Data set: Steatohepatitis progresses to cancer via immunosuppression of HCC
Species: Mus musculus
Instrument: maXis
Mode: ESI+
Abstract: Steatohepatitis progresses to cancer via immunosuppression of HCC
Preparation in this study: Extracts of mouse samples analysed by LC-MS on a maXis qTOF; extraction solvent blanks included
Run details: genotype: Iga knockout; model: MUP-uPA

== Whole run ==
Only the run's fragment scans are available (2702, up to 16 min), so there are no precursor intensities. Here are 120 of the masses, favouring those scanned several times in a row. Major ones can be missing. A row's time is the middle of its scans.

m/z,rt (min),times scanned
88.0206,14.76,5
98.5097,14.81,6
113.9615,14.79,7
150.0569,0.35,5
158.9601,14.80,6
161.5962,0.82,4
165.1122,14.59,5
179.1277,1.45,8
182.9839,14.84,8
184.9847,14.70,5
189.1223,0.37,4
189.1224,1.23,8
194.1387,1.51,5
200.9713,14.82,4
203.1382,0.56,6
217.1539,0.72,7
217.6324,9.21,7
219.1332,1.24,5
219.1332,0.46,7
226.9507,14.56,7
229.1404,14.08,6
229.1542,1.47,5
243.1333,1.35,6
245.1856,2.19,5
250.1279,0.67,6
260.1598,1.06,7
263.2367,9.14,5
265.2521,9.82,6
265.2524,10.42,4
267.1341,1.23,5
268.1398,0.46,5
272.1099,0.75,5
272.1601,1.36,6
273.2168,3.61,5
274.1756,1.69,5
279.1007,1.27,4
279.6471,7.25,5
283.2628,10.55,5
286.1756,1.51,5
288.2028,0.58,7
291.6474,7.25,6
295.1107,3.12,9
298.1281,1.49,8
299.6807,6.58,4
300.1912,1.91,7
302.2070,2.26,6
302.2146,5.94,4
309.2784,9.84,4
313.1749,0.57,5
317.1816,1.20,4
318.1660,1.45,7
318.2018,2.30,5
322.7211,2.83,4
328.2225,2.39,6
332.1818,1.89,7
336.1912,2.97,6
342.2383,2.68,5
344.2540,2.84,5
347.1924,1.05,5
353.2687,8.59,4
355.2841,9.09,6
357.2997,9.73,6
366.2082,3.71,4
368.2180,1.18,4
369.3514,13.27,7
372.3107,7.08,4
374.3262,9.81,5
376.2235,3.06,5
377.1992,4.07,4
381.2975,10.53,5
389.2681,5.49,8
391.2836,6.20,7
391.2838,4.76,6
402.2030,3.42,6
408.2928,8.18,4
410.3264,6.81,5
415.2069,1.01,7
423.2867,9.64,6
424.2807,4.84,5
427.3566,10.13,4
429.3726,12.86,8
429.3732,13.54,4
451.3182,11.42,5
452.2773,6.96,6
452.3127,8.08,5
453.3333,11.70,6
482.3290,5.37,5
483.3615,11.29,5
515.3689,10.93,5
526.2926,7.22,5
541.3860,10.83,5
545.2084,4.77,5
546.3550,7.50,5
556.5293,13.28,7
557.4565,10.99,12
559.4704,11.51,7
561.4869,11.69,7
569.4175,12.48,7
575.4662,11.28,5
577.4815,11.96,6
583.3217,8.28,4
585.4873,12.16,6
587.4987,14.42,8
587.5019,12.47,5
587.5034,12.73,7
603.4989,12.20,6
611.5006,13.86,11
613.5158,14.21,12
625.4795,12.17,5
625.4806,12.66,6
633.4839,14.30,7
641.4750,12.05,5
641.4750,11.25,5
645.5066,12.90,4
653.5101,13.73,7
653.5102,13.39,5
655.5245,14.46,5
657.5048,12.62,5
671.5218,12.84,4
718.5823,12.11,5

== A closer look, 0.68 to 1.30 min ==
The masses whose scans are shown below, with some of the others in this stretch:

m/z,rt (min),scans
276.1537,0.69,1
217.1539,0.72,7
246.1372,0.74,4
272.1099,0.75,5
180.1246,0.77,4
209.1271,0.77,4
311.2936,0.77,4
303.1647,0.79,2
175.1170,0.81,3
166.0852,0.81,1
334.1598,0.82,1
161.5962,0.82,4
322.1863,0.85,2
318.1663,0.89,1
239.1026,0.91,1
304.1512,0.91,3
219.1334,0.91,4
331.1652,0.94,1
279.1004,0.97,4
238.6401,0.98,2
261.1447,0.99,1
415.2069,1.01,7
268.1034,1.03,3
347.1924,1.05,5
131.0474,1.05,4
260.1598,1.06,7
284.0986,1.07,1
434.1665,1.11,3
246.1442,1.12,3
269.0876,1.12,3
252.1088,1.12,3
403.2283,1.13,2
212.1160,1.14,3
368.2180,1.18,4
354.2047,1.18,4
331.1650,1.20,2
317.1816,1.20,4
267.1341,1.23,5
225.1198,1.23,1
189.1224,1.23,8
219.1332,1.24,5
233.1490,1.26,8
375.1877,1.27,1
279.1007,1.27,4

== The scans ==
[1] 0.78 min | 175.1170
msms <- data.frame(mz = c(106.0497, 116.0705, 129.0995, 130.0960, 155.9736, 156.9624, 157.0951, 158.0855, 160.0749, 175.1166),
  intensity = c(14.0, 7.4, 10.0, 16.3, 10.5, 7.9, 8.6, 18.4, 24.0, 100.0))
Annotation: Neutral losses: CH3NO to 130.0960. Fragments with one fitting formula: 116.0705 C5H10NO2+. Formula: undetermined. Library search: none.

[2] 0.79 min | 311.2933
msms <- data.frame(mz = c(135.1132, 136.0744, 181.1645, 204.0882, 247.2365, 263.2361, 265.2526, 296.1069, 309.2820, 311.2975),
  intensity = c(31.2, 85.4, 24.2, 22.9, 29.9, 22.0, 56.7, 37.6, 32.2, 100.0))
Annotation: Formula: undetermined. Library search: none.

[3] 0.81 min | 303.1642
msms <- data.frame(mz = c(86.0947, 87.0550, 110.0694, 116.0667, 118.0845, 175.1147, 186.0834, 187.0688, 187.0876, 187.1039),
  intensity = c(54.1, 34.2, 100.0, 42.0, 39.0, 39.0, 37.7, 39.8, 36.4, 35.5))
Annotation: Fragments with one fitting formula: 87.0550 C3H7N2O+. Formula: undetermined. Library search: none.

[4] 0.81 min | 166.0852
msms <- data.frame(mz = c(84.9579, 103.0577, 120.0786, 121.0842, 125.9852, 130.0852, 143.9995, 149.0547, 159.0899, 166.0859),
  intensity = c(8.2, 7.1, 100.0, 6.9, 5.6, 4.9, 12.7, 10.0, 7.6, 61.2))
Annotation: Composition C9H12NO2+; not identified further. This scan alone may not settle the call.

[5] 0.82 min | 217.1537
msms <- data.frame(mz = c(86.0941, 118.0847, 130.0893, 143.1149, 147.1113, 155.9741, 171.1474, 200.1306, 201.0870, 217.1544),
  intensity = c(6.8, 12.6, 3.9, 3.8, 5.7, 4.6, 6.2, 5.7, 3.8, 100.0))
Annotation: Ion formula probably C10H21N2O3+. This scan alone may not settle the call.

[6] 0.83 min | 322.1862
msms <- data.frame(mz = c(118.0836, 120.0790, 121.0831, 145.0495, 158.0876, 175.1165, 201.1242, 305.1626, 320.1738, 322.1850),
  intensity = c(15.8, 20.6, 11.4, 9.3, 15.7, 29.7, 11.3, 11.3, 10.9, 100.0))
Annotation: Ion formula probably C15H24N5O3+. This scan alone may not settle the call.

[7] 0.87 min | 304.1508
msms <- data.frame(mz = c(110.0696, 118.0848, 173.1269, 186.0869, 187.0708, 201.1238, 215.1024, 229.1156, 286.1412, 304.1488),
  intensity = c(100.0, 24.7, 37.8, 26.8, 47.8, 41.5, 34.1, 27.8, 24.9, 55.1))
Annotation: Ion formula probably C12H22N3O6+. This scan alone may not settle the call.

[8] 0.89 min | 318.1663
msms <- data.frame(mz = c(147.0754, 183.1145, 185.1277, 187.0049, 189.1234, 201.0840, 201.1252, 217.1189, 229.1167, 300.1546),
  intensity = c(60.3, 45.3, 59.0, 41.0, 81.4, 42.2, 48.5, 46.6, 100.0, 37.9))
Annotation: Ion formula probably C13H24N3O6+. This scan alone may not settle the call.

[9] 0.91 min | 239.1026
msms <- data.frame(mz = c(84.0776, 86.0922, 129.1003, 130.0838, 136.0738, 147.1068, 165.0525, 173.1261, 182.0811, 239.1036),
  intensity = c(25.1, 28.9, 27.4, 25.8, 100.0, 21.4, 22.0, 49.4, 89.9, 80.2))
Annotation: Formula: undetermined. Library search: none.

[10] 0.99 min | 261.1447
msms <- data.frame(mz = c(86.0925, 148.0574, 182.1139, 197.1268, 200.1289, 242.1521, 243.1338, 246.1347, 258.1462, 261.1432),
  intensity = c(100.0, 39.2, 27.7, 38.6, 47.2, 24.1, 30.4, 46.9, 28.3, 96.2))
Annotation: Composition C11H21N2O5+; not identified further. This scan alone may not settle the call.

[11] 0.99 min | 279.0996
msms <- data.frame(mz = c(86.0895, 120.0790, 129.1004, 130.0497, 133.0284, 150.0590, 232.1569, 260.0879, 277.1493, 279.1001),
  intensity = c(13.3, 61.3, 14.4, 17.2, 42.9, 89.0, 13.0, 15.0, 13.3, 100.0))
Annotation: Composition C10H19N2O5S+; not identified further. This scan alone may not settle the call.

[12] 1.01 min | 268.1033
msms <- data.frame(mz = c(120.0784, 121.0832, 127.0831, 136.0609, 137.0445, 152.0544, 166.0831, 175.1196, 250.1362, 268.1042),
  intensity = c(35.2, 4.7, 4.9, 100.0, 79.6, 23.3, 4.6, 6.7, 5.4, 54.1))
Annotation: Composition C10H14N5O4+; not identified further. This scan alone may not settle the call. Confidence 0.98.
Candidates for C10H13N5O4 [M+H]+, with the chance of each: 2'-Deoxyguanosine, N=c1nc(O)c2ncn(C3CC(O)C(CO)O3)c2[nH]1: 9%; Nc1nc(=O)c2ncn(C3OC(CO)CC3O)c2[nH]1: 7%; Oxetanocin G, N=c1nc(O)c2ncn(C3OC(CO)C3CO)c2[nH]1: 7%; something else: 77%
Fragment ions: 136.0609 = C5H6N5+; 137.0445 = C5H5N4O+; 268.1042 = precursor

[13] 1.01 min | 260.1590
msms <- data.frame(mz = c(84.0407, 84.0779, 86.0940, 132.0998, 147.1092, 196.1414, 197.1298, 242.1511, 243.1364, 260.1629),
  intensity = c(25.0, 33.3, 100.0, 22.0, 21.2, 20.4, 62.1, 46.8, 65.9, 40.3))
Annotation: Ion formula probably C11H22N3O4+. This scan alone may not settle the call.

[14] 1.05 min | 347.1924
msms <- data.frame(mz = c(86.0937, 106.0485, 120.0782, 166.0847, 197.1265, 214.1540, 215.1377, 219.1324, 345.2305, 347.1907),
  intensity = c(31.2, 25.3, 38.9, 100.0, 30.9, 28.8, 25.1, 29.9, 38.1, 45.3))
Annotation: Ion formula probably C14H27N4O6+. This scan alone may not settle the call. Confidence 0.77.
Candidates for C14H26N4O6 [M+H]+, with the chance of each: Ser-Ile-Gln, CCC(C)C(NC(=O)C(N)CO)C(=O)NC(CCC(N)=O)C(=O)O: 5%; Leu-Ser-Gln, CC(C)CC(N)C(=O)NC(CO)C(=O)NC(CCC(N)=O)C(=O)O: 4%; Ser-Leu-Gln, CC(C)CC(NC(=O)C(N)CO)C(=O)NC(CCC(N)=O)C(=O)O: 4%; CC(C)CC(NC(=O)C(N)CO)C(=O)NC(CCC(=O)O)C(N)=O (in silico): 3%; something else: 84%
Fragment ions: 166.0847 = C9H12NO2+; 214.1540 = C10H20N3O2+; 215.1377 = C10H19N2O3+; 219.1324 = C9H19N2O4+; 347.1907 = precursor

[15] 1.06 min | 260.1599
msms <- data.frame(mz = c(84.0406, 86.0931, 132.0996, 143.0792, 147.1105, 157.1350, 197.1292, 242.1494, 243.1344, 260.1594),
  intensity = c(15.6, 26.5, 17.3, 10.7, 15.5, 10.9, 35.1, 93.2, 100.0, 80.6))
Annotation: Composition C11H22N3O4+; not identified further. This scan alone may not settle the call.

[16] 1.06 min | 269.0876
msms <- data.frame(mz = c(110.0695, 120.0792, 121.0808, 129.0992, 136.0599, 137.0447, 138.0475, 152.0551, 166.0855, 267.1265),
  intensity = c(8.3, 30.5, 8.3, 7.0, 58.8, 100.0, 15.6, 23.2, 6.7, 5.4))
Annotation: Likely formula C10H12N4O5 ([M+H]+, ion C10H13N4O5+). This scan alone may not settle the call. Confidence 0.72.
Candidates for C10H12N4O5 [M+H]+, with the chance of each: Allopurinol riboside, OCC1OC(n2ncc3c(O)ncnc32)C(O)C1O: 7%; Inosine, O=c1nc[nH]c2c1ncn2C1OC(CO)C(O)C1O: 6%; something else: 87%
Fragment ions: 136.0599 = C4H10NO4+; 137.0447 = C5H5N4O+; 152.0551 = C4H10NO5+; 166.0855 = C9H12NO2+

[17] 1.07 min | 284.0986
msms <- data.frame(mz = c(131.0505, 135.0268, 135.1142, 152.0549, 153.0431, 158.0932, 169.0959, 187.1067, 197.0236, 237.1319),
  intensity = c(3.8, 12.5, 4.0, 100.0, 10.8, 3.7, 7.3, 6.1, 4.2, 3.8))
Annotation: Likely formula C10H13N5O5 ([M+H]+, ion C10H14N5O5+). Confidence 0.78.
Fragment ions: 152.0549 = C4H10NO5+; 169.0959 = C8H13N2O2+

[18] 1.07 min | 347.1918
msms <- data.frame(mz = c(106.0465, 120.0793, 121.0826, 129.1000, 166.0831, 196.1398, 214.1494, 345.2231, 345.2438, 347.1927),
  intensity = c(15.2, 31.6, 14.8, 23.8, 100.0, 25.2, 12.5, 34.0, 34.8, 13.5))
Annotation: Ion formula probably C14H27N4O6+.

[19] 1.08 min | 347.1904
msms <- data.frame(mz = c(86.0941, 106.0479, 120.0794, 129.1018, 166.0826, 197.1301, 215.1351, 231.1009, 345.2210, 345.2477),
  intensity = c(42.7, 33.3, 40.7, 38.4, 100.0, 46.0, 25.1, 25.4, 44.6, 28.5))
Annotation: Ion formula probably C14H27N4O6+. This scan alone may not settle the call.

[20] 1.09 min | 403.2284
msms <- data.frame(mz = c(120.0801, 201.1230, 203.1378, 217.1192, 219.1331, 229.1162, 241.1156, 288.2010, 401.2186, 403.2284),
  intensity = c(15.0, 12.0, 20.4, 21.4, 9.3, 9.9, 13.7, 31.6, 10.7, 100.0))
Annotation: Fragments with one fitting formula: 120.0801 C8H10N+. Formula: undetermined. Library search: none.

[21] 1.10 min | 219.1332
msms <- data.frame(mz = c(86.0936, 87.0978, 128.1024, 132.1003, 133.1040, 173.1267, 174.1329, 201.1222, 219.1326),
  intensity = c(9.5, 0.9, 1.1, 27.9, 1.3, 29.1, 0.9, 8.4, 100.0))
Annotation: Likely formula C9H18N2O4 ([M+H]+, ion C9H19N2O4+). This scan alone may not settle the call. Confidence 0.81.
Candidates for C9H18N2O4 [M+H]+, with the chance of each: Serylleucine, CC(C)CC(NC(=O)C(N)CO)C(=O)O: 28%; Ser-Ile, CCC(C)C(NC(=O)C(N)CO)C(=O)O: 7%; something else: 65%
Fragment ions: 173.1267 = C8H17N2O2+ loss of CH2O2; 201.1222 = C9H17N2O3+ loss of H2O; 219.1326 = precursor

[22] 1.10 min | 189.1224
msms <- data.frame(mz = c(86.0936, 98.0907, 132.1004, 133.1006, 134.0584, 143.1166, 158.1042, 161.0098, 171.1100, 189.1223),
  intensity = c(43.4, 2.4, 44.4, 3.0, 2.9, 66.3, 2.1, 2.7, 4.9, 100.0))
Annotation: Likely Gly-Leu, CC(C)CC(NC(=O)CN)C(=O)O or a close isomer (C8H16N2O3, [M+H]+). This scan alone may not settle the call. Confidence 0.71.
Fragment ions: 132.1004 = C6H14NO2+ loss of C2H3NO; 143.1166 = C7H15N2O+ loss of CH2O2; 189.1223 = precursor

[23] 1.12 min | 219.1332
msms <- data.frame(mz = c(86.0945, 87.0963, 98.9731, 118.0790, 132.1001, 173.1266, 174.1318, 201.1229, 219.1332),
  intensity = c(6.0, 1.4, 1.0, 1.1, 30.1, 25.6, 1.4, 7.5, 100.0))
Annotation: Ion formula probably C9H19N2O4+. This scan alone may not settle the call.

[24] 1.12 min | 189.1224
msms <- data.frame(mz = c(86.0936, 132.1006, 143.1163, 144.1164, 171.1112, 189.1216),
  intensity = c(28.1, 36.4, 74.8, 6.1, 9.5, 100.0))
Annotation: Composition C8H17N2O3+; not identified further. This scan alone may not settle the call.

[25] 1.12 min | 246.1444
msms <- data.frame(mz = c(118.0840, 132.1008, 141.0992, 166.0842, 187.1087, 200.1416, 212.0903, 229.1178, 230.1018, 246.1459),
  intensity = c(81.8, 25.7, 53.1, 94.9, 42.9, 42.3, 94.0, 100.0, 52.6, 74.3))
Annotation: Neutral losses: NH3 to 229.1178. Formula: undetermined. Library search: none.

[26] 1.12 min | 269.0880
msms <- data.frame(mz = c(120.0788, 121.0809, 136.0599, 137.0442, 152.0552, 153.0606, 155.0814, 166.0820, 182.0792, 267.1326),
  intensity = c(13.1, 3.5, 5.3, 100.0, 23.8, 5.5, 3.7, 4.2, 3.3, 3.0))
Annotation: [M+H]+ of C10H12N4O5, probably Inosine, O=c1nc[nH]c2c1ncn2C1OC(CO)C(O)C1O. Confidence 0.70.
Candidates for C10H12N4O5 [M+H]+, with the chance of each: Inosine, O=c1nc[nH]c2c1ncn2C1OC(CO)C(O)C1O: 70%; Allopurinol riboside, OCC1OC(n2ncc3c(O)ncnc32)C(O)C1O: 11%; something else: 19%
Fragment ions: 136.0599 = C4H10NO4+; 152.0552 = C4H10NO5+

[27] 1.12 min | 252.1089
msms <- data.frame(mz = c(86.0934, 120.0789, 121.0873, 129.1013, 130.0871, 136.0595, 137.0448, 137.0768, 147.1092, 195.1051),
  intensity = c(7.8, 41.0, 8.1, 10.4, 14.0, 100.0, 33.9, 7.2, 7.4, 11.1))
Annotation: Ion formula probably C10H14N5O3+.

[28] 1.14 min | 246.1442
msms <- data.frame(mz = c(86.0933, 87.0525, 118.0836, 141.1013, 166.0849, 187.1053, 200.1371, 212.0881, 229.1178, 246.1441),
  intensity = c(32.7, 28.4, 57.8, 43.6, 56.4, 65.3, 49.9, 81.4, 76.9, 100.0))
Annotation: Ion formula probably C10H20N3O4+. This scan alone may not settle the call.

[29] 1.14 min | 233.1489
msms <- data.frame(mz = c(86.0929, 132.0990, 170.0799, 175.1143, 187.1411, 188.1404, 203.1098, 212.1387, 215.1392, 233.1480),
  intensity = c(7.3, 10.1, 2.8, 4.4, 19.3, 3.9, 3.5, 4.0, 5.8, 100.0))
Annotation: Ion formula probably C10H21N2O4+.

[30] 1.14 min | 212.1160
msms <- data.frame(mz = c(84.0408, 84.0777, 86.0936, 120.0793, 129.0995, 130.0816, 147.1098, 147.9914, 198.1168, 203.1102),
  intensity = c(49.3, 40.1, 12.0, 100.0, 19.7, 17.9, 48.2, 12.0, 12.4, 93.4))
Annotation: Formula: undetermined. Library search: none.

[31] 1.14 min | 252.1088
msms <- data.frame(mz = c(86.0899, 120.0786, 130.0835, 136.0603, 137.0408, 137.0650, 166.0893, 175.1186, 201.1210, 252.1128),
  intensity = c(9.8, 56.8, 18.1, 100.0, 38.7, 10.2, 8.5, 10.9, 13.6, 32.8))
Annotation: Ion formula probably C10H14N5O3+.

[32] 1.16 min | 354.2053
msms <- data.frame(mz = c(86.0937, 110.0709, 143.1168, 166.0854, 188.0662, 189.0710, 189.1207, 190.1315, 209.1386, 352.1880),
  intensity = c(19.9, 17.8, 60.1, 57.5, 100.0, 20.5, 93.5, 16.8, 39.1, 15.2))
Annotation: Fragments with one fitting formula: 110.0709 C5H8N3+. Formula: undetermined. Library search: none.

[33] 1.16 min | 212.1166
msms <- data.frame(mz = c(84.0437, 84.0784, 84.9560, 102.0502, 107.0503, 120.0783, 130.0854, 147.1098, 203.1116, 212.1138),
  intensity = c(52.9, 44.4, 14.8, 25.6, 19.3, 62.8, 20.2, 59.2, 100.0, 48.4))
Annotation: Formula: undetermined. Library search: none.

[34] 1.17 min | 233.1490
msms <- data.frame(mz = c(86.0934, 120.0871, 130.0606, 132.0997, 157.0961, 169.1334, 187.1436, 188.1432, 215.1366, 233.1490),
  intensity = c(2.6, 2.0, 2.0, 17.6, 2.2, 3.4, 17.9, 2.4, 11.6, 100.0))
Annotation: Likely formula C10H20N2O4 ([M+H]+, ion C10H21N2O4+).

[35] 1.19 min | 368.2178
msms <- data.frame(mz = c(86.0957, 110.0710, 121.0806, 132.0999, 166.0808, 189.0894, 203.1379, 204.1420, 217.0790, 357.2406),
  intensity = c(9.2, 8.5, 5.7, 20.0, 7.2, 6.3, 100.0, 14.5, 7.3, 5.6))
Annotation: Fragments with one fitting formula: 110.0710 C5H8N3+, 86.0957 C5H12N+. Formula: undetermined. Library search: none.

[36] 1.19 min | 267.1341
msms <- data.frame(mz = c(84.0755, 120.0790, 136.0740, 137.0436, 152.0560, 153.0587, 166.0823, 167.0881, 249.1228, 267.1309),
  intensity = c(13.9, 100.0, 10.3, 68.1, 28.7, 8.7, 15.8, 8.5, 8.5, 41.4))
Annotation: Ion formula probably C13H19N2O4+. This scan alone may not settle the call.

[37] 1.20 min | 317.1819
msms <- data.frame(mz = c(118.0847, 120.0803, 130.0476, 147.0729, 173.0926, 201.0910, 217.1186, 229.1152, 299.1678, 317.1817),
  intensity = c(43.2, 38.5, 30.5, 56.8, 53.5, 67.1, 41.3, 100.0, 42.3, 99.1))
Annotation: Ion formula probably C13H25N4O5+. This scan alone may not settle the call.

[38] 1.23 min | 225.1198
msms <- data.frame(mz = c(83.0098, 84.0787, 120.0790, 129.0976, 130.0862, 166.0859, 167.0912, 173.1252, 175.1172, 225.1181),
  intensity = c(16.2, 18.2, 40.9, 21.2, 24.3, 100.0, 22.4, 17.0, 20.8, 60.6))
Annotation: Fragments with one fitting formula: 130.0862 C6H12NO2+. Formula: undetermined. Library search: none.

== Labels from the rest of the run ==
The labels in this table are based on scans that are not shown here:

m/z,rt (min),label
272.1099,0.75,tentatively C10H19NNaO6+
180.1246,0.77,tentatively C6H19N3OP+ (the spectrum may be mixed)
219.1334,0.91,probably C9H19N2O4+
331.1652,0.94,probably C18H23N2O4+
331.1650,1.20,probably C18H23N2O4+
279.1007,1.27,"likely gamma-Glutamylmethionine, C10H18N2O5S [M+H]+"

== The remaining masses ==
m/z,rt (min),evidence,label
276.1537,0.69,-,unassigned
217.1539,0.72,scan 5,tentatively C10H21N2O3+
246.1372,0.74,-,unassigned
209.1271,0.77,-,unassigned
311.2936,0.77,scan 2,unassigned
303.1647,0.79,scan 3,unassigned
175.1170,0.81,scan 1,unassigned
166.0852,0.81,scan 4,probably C9H12NO2+
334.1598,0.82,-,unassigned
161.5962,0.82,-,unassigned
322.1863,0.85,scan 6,tentatively C15H24N5O3+
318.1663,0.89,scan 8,tentatively C13H24N3O6+
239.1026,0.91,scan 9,unassigned
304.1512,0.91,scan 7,tentatively C12H22N3O6+
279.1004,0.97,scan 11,probably C10H19N2O5S+
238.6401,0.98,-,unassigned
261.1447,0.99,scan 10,probably C11H21N2O5+
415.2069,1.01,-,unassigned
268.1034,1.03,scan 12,probably C10H14N5O4+
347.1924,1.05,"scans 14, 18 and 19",tentatively C14H27N4O6+
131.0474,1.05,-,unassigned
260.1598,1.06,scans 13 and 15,tentatively C11H22N3O4+
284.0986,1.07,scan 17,probably C10H13N5O5 [M+H]+
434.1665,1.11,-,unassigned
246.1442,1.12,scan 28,tentatively C10H20N3O4+
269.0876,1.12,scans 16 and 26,"likely Inosine, C10H12N4O5 [M+H]+"
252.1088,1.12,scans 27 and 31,tentatively C10H14N5O3+
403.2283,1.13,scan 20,unassigned
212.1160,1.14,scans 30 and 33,unassigned
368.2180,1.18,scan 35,unassigned
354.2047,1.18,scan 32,unassigned
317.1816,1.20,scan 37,tentatively C13H25N4O5+
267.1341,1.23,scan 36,tentatively C13H19N2O4+
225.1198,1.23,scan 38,unassigned
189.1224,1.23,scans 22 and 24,"likely Gly-Leu or an isomer, C8H16N2O3 [M+H]+"
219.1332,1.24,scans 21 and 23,probably C9H18N2O4 [M+H]+
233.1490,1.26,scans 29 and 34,probably C10H20N2O4 [M+H]+
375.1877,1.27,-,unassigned